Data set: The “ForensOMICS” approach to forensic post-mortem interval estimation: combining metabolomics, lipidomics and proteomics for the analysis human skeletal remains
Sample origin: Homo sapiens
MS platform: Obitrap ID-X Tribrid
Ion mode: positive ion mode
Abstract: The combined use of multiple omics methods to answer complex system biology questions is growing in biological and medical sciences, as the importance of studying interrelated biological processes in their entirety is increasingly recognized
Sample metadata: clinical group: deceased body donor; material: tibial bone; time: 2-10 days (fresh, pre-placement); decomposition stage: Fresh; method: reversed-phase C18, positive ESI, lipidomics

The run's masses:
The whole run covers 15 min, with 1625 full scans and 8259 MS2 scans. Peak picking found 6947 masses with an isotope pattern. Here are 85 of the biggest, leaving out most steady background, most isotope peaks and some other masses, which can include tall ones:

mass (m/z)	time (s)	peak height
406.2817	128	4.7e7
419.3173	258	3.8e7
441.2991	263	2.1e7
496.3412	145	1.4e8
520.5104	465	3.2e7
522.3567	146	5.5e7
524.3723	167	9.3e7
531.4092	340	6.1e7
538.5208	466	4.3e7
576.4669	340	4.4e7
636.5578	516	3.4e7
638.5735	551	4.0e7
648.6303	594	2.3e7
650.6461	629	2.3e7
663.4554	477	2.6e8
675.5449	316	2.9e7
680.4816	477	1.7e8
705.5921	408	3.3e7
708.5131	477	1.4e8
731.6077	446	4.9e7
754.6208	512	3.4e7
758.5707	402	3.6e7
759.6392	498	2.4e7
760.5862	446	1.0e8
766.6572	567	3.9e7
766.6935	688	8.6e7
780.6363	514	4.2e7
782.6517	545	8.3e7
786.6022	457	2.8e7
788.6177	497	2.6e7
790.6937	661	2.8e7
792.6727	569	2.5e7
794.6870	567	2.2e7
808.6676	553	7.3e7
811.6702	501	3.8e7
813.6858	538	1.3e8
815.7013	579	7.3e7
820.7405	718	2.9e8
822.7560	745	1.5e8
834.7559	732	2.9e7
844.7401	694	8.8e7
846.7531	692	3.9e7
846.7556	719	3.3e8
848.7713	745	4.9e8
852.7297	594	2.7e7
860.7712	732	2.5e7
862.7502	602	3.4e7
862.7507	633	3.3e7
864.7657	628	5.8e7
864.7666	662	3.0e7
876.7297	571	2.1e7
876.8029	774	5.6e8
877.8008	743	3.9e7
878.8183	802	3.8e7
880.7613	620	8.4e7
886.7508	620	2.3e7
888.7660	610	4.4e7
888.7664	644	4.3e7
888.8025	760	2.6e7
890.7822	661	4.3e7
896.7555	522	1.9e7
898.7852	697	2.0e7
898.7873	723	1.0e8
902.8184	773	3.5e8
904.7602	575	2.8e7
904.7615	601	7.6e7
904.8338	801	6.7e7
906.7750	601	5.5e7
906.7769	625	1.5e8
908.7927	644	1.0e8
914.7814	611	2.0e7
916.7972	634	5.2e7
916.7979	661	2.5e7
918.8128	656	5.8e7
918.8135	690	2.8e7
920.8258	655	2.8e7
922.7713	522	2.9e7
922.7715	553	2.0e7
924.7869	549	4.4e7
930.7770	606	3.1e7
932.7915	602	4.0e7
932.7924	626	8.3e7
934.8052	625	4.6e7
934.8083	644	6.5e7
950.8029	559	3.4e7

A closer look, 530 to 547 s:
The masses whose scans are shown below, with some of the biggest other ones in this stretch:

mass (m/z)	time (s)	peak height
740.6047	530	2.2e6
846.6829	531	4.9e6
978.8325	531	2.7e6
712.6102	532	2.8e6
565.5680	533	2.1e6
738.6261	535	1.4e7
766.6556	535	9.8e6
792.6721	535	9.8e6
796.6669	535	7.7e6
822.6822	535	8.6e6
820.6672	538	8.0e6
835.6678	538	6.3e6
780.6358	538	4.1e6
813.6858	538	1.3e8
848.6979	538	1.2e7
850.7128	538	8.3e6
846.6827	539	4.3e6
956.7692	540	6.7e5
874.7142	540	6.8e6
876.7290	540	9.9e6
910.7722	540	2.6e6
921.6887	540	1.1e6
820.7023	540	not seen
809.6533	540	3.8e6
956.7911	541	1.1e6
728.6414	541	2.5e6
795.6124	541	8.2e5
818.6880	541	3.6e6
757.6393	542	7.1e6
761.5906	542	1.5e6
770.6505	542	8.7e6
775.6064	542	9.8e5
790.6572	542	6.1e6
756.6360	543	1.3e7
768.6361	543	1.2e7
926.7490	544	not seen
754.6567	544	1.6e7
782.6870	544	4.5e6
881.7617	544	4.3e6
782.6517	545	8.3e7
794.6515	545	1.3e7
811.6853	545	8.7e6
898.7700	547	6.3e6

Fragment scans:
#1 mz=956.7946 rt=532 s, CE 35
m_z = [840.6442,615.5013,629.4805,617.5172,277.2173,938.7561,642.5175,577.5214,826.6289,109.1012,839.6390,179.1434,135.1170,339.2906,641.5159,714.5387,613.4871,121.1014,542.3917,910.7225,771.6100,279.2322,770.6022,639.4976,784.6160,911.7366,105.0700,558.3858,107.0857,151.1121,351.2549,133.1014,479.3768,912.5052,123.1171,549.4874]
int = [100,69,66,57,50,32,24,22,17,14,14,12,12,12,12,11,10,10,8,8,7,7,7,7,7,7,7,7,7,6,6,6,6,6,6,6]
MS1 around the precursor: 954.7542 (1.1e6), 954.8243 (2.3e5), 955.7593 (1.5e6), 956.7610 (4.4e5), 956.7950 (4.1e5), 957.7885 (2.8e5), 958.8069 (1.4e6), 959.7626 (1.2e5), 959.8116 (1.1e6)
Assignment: Tentative composition C59H106NO8+. Estimated probability 0.65. The spectrum may be mixed.
Peak formulas, by exact mass: 105.0700 C8H9+ | 107.0857 C8H11+ | 109.1012 C8H13+ | 121.1014 C9H13+ | 123.1171 C9H15+ | 135.1170 C10H15+ | 151.1121 C10H15O+ | 179.1434 C12H19O+ | 277.2173 C18H29O2+ | 279.2322 C18H31O2+ | 339.2906 C21H39O3+ | 549.4874 C35H65O4+ | 615.5013 C39H67O5+ | 629.4805 C39H65O6+ | 639.4976 C41H67O5+ | 641.5159 C41H69O5+ | 826.6289 C51H86O8+• | 840.6442 C52H88O8+• | 911.7366 C57H99O8+ (loss of C2H7N) | 938.7561 C59H102O8+•

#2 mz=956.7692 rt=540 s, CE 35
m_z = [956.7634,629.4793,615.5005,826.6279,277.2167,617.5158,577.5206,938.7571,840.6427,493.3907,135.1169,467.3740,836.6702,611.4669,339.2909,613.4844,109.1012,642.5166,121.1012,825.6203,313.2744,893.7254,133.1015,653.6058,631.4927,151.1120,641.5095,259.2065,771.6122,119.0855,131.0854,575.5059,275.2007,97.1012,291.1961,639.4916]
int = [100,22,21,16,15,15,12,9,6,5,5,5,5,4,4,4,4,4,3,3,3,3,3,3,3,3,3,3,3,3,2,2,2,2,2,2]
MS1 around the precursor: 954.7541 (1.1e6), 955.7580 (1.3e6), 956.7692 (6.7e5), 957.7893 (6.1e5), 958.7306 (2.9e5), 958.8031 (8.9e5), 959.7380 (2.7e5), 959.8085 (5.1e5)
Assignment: Losses from the precursor: H2O to 938.7571. By mass alone: 151.1120 C10H15O+, 135.1169 C10H15+, 131.0854 C10H11+, 121.1012 C9H13+, 119.0855 C9H11+, 109.1012 C8H13+, 97.1012 C7H13+.

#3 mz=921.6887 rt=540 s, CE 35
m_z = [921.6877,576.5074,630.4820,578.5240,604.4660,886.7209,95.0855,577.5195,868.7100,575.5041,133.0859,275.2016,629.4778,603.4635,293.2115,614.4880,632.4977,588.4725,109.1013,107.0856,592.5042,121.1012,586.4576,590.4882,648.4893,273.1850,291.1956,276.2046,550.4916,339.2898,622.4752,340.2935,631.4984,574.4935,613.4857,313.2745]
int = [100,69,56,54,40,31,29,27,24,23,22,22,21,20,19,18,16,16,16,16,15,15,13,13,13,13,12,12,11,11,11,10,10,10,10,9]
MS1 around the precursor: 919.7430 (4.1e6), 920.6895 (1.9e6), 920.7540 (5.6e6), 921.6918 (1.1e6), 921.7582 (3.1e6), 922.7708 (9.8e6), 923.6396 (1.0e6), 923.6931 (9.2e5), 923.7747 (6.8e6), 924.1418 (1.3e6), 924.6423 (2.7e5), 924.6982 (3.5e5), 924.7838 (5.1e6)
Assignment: By mass alone: 121.1012 C9H13+, 109.1013 C8H13+, 107.0856 C8H11+, 95.0855 C7H11+. The spectrum may be mixed.

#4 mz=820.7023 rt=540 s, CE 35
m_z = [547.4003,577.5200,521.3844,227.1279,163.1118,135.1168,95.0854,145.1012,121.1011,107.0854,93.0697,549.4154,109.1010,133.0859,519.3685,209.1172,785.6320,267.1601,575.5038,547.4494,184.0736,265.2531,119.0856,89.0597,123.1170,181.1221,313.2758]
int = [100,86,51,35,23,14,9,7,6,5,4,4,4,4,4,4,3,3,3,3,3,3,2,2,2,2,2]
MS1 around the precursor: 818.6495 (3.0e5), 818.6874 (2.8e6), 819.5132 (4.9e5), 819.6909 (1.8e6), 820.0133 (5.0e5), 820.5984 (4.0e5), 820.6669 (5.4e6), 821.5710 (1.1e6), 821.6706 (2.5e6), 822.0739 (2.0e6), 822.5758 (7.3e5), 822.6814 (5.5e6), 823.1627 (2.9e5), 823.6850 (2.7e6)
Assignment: By mass alone: 163.1118 C11H15O+, 145.1012 C11H13+, 135.1168 C10H15+, 121.1011 C9H13+, 95.0854 C7H11+.

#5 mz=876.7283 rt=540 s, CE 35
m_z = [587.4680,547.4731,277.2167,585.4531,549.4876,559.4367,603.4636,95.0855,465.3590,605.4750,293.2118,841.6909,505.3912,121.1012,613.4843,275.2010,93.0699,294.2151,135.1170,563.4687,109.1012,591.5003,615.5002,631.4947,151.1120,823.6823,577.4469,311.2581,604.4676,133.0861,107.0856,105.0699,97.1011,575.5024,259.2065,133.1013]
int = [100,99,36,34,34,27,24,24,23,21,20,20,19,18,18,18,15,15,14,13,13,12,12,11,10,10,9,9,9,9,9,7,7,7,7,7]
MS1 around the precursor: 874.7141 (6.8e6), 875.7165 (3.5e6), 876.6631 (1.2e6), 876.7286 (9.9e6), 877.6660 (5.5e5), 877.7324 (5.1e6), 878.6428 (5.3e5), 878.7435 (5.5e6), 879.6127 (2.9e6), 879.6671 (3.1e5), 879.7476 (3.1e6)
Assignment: Tentative composition C53H98NO8+.
Peak formulas, by exact mass: 93.0699 C7H9+ | 95.0855 C7H11+ | 97.1011 C7H13+ | 105.0699 C8H9+ | 107.0856 C8H11+ | 109.1012 C8H13+ | 121.1012 C9H13+ | 135.1170 C10H15+ | 151.1120 C10H15O+ | 259.2065 C18H27O+ | 275.2010 C18H27O2+ | 277.2167 C18H29O2+ | 293.2118 C18H29O3+ | 311.2581 C19H35O3+ | 465.3590 C28H49O5+ | 505.3912 C31H53O5+ | 547.4731 C35H63O4+ | 549.4876 C35H65O4+ | 559.4367 C35H59O5+ | 563.4687 C35H63O5+ | 575.5024 C37H67O4+ | 577.4469 C35H61O6+ | 587.4680 C37H63O5+ | 591.5003 C37H67O5+ | 603.4636 C37H63O6+ | 615.5002 C39H67O5+ | 631.4947 C39H67O6+ | 823.6823 C53H91O6+ (loss of 2 H2O + NH3) | 841.6909 C53H93O7+ (loss of H2O + NH3)

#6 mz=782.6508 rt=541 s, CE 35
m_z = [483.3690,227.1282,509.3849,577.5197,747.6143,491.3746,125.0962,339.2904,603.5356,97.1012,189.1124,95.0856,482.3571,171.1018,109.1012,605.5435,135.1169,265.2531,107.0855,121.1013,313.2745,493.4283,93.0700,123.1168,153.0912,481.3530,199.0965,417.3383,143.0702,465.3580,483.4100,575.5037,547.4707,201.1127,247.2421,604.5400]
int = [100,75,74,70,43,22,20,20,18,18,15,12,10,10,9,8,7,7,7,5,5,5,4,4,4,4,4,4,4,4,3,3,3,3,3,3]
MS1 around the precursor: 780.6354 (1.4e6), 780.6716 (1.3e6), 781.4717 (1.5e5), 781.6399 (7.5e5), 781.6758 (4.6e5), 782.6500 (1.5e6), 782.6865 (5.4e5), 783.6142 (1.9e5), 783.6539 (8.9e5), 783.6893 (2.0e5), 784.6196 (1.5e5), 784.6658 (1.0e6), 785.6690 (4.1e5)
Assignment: Tentative composition C46H88NO8+.
Peak formulas, by exact mass: 93.0700 C7H9+ | 95.0856 C7H11+ | 97.1012 C7H13+ | 107.0855 C8H11+ | 109.1012 C8H13+ | 121.1013 C9H13+ | 123.1168 C9H15+ | 125.0962 C8H13O+ | 135.1169 C10H15+ | 153.0912 C9H13O2+ | 171.1018 C9H15O3+ | 189.1124 C9H17O4+ | 227.1282 C12H19O4+ | 265.2531 C18H33O+ | 313.2745 C19H37O3+ | 339.2904 C21H39O3+ | 481.3530 C28H49O6+ | 483.3690 C28H51O6+ | 509.3849 C30H53O6+ | 577.5197 C37H69O4+ | 603.5356 C39H71O4+ | 747.6143 C46H83O7+ (loss of H2O + NH3)

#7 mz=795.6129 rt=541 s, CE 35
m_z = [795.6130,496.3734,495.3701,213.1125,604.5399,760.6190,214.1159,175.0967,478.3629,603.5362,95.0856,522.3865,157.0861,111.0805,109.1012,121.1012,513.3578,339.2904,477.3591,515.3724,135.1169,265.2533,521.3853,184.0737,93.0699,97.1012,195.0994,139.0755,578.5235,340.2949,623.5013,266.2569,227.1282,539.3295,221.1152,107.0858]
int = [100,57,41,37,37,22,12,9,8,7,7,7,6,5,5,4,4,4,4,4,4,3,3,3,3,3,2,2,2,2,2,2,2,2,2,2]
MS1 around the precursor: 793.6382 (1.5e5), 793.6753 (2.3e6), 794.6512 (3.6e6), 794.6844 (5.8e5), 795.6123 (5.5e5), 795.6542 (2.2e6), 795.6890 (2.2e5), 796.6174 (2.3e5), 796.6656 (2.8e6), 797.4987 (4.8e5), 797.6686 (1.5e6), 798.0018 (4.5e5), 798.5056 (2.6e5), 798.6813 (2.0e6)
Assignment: Tentative composition C48H84NaO7+. The spectrum may be mixed.
Peak formulas, by exact mass: 93.0699 C7H9+ | 95.0856 C7H11+ | 97.1012 C7H13+ | 109.1012 C8H13+ | 111.0805 C7H11O+ | 121.1012 C9H13+ | 135.1169 C10H15+ | 157.0861 C8H13O3+ | 175.0967 C8H15O4+ | 195.0994 C9H16NaO3+ | 213.1125 C11H17O4+ | 265.2533 C18H33O+ | 339.2904 C21H39O3+ | 477.3591 C29H49O5+ | 495.3701 C29H51O6+ | 513.3578 C32H49O5+ | 521.3853 C31H53O6+ | 603.5362 C39H71O4+ | 795.6130 C48H84NaO7+ (precursor)

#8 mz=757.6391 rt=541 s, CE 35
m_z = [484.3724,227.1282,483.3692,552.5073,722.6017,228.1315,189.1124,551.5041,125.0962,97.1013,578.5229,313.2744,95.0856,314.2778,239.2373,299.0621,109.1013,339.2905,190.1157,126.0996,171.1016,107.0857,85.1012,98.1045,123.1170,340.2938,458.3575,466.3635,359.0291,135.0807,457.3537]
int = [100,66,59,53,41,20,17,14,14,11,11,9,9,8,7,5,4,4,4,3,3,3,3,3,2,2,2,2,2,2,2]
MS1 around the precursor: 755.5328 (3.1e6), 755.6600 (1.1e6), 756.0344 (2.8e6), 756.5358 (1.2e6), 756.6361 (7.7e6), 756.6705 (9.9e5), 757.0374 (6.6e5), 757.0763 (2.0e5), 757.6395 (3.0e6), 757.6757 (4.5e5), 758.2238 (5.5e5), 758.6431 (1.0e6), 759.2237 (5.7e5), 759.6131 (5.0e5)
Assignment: The ion is C44H86NO8+. What was isolated is the M+1 isotope of that ion.

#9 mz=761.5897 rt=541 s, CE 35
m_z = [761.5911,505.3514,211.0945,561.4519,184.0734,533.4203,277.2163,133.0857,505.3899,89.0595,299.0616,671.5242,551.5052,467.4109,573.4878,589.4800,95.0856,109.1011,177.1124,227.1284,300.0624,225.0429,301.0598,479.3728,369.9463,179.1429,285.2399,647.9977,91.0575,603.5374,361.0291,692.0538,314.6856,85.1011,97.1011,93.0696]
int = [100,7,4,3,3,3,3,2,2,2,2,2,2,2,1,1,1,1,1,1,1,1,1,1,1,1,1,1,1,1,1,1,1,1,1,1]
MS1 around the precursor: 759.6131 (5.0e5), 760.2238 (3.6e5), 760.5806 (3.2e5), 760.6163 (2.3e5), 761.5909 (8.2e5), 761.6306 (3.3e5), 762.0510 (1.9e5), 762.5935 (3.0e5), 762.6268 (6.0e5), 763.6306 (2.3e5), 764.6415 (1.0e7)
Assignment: By mass alone: 109.1011 C8H13+, 97.1011 C7H13+, 95.0856 C7H11+, 93.0696 C7H9+, 89.0595 C4H9O2+, 85.1011 C6H13+. Commonly read as 89.0595 (polyethylene glycol unit), though other structures fit.

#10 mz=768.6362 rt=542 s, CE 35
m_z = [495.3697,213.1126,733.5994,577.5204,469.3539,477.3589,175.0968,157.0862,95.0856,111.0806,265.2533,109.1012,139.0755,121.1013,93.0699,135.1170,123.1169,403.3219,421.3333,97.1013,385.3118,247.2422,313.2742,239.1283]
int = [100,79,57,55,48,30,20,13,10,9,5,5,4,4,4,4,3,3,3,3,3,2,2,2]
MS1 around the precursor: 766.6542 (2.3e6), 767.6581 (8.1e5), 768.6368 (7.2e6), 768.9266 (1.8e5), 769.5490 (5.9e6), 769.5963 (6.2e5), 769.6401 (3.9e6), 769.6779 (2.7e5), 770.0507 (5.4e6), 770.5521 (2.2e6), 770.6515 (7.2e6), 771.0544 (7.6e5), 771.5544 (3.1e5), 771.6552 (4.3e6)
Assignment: Tentative composition C45H86NO8+.
Peak formulas, by exact mass: 95.0856 C7H11+ | 109.1012 C8H13+ | 111.0806 C7H11O+ | 139.0755 C8H11O2+ | 157.0862 C8H13O3+ | 175.0968 C8H15O4+ | 213.1126 C11H17O4+ | 265.2533 C18H33O+ | 469.3539 C27H49O6+ | 495.3697 C29H51O6+ | 577.5204 C37H69O4+ | 733.5994 C45H81O7+ (loss of H2O + NH3)

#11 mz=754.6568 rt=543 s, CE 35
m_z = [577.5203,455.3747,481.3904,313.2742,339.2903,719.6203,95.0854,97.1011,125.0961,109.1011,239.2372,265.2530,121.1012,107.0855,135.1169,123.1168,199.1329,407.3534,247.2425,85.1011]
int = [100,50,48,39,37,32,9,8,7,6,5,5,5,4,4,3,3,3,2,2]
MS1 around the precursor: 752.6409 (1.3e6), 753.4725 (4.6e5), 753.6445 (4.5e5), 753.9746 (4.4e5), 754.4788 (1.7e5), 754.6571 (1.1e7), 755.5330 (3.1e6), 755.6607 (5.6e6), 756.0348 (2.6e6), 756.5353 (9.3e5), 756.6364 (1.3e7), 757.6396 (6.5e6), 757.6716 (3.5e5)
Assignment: Tentative composition C45H88NO7+.
Peak formulas, by exact mass: 95.0854 C7H11+ | 97.1011 C7H13+ | 109.1011 C8H13+ | 121.1012 C9H13+ | 125.0961 C8H13O+ | 239.2372 C16H31O+ | 265.2530 C18H33O+ | 313.2742 C19H37O3+ | 339.2903 C21H39O3+ | 455.3747 C27H51O5+ | 481.3904 C29H53O5+ | 577.5203 C37H69O4+ | 719.6203 C45H83O6+ (loss of H2O + NH3)

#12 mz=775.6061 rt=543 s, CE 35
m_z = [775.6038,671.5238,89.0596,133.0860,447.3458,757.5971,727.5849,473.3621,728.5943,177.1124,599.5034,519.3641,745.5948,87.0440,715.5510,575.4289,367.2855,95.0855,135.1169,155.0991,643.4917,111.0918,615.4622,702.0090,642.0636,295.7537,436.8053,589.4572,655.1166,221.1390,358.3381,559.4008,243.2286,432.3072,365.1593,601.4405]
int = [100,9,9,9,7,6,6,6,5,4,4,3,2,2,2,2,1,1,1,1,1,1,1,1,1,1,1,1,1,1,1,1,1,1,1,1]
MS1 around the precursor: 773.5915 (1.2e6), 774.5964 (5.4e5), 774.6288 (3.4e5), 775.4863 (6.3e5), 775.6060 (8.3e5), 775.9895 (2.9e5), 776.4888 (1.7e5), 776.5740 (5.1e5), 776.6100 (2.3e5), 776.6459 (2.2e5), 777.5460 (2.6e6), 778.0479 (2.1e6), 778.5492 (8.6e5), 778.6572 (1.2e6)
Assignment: Tentative composition C45H84NaO8+. Another ion of the same compound would help confirm this. Estimated probability 0.74. The spectrum may be mixed.
Peak formulas, by exact mass: 87.0440 C4H7O2+ | 95.0855 C7H11+ | 135.1169 C10H15+ | 367.2855 C22H39O4+ | 473.3621 C28H50NaO4+ | 519.3641 C29H52NaO6+ | 575.4289 C33H60NaO6+ | 599.5034 C37H68NaO4+ | 615.4622 C36H64NaO6+ | 643.4917 C38H68NaO6+ | 715.5510 C42H76NaO7+ (loss of C3H8O) | 727.5849 C44H80NaO6+ (loss of CH4O2) | 728.5943 C44H81NaO6+• | 745.5948 C44H82NaO7+ (loss of CH2O) | 757.5971 C45H82NaO7+ (loss of H2O) | 775.6038 C45H84NaO8+ (precursor)

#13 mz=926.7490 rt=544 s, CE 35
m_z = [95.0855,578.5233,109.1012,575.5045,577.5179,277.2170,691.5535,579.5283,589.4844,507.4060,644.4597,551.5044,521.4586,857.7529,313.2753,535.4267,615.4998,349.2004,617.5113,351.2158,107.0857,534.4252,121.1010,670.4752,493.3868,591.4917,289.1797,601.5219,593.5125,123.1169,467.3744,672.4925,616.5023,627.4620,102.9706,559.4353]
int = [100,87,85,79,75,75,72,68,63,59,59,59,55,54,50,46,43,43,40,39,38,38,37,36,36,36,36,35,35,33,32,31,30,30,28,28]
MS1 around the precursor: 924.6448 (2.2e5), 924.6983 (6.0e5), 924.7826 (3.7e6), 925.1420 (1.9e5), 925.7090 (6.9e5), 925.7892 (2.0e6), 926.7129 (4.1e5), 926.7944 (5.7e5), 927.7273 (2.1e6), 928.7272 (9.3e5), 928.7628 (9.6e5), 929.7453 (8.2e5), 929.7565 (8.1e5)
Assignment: By mass alone: 123.1169 C9H15+, 121.1010 C9H13+, 109.1012 C8H13+, 107.0857 C8H11+, 95.0855 C7H11+.

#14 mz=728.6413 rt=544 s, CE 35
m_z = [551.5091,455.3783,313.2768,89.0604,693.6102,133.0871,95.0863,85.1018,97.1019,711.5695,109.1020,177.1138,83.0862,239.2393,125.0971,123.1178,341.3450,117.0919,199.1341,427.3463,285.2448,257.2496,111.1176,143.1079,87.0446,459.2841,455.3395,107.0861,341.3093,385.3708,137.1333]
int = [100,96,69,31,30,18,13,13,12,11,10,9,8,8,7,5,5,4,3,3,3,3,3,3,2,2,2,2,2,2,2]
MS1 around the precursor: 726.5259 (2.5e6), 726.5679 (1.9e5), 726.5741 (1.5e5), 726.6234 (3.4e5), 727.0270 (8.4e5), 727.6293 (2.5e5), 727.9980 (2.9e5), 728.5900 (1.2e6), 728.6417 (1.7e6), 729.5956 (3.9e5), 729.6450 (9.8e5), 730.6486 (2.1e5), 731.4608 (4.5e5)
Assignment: The ion is C43H86NO7+.

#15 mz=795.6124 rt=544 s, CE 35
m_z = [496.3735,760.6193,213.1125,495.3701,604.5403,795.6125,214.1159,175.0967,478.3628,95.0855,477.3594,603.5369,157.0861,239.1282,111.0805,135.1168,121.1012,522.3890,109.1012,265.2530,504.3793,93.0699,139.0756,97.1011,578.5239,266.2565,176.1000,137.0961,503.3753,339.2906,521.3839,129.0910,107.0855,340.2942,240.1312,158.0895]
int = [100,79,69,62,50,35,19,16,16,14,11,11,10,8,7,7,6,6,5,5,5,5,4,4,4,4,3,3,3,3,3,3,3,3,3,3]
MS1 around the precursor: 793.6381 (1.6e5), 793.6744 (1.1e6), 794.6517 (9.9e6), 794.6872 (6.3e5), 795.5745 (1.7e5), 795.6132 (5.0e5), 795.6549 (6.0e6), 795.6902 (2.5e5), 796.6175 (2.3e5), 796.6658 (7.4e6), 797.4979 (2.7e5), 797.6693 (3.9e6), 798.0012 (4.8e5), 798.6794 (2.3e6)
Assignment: Tentative composition C48H84NaO7+. The spectrum may be mixed.
Peak formulas, by exact mass: 93.0699 C7H9+ | 95.0855 C7H11+ | 109.1012 C8H13+ | 111.0805 C7H11O+ | 121.1012 C9H13+ | 135.1168 C10H15+ | 139.0756 C8H11O2+ | 157.0861 C8H13O3+ | 175.0967 C8H15O4+ | 213.1125 C11H17O4+ | 239.1282 C13H19O4+ | 265.2530 C18H33O+ | 477.3594 C29H49O5+ | 495.3701 C29H51O6+ | 603.5369 C39H71O4+ | 795.6125 C48H84NaO7+ (precursor)

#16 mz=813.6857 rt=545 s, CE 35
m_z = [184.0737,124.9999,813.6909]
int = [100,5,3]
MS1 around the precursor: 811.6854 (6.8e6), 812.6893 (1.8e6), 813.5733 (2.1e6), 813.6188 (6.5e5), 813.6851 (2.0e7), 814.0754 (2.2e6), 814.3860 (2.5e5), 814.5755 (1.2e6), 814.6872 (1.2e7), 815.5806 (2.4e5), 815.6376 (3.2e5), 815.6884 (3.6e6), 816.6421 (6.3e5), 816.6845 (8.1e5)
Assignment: Likely the lipid SM 42:2;O2 (C47H93N2O6P, [M+H]+). Estimated probability 0.88.
Peak formulas, by exact mass: 124.9999 C2H6O4P+ | 184.0737 C5H15NO4P+ | 813.6909 C47H94N2O6P+ (precursor)

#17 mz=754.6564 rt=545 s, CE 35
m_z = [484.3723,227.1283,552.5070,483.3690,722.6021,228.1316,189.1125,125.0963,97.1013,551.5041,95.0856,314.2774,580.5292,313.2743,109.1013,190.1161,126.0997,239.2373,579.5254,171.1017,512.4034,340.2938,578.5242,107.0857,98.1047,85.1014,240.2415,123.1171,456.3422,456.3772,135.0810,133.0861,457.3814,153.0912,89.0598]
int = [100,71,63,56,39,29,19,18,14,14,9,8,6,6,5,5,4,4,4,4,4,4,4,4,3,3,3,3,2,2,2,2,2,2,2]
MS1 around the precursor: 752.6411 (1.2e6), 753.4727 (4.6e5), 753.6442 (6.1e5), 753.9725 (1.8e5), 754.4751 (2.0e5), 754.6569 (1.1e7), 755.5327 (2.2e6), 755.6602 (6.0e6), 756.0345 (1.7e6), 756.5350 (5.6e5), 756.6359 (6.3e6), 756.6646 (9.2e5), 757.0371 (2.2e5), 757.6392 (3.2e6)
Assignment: Tentative composition C45H88NO7+.

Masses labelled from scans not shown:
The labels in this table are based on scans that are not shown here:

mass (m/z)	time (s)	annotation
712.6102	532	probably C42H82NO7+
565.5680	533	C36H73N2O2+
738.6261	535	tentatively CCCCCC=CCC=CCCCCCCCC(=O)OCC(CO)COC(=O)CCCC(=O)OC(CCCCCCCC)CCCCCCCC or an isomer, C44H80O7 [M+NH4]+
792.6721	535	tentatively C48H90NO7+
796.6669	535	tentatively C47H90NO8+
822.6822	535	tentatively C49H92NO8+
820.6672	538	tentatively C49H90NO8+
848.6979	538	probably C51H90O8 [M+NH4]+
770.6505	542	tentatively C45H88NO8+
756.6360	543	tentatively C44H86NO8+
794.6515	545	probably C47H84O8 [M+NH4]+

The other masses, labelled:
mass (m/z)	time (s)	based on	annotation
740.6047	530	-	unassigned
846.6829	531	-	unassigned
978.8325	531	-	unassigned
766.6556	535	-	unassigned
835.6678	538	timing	probably [M+Na]+ of the molecule that gives 813.6858 (likely SM 42:2;O2)
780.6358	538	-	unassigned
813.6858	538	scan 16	likely SM 42:2;O2, C47H93N2O6P [M+H]+
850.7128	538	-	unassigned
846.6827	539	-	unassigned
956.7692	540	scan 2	unassigned
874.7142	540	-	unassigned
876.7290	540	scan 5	tentatively C53H98NO8+
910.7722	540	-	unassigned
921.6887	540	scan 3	unassigned
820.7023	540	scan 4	unassigned
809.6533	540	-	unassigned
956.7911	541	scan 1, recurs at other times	tentatively C59H106NO8+ (the spectrum may be mixed) (perhaps background, or a peak's tail)
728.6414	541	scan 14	probably C43H86NO7+
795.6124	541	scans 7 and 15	tentatively C48H84NaO7+ (the spectrum may be mixed)
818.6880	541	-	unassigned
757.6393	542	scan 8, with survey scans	probably an isotope peak of 756.6360
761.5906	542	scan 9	unassigned
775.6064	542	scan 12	tentatively C45H84NaO8+ (the spectrum may be mixed)
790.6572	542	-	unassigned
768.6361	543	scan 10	tentatively C45H86NO8+
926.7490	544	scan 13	unassigned
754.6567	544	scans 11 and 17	tentatively C45H88NO7+
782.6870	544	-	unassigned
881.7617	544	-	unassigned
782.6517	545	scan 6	tentatively C46H88NO8+
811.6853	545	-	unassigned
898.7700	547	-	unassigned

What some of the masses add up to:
- At 538 s, 2 masses probably come from one molecule, likely SM 42:2;O2 (C47H93N2O6P): 813.6858 [M+H]+ and 835.6678 [M+Na]+.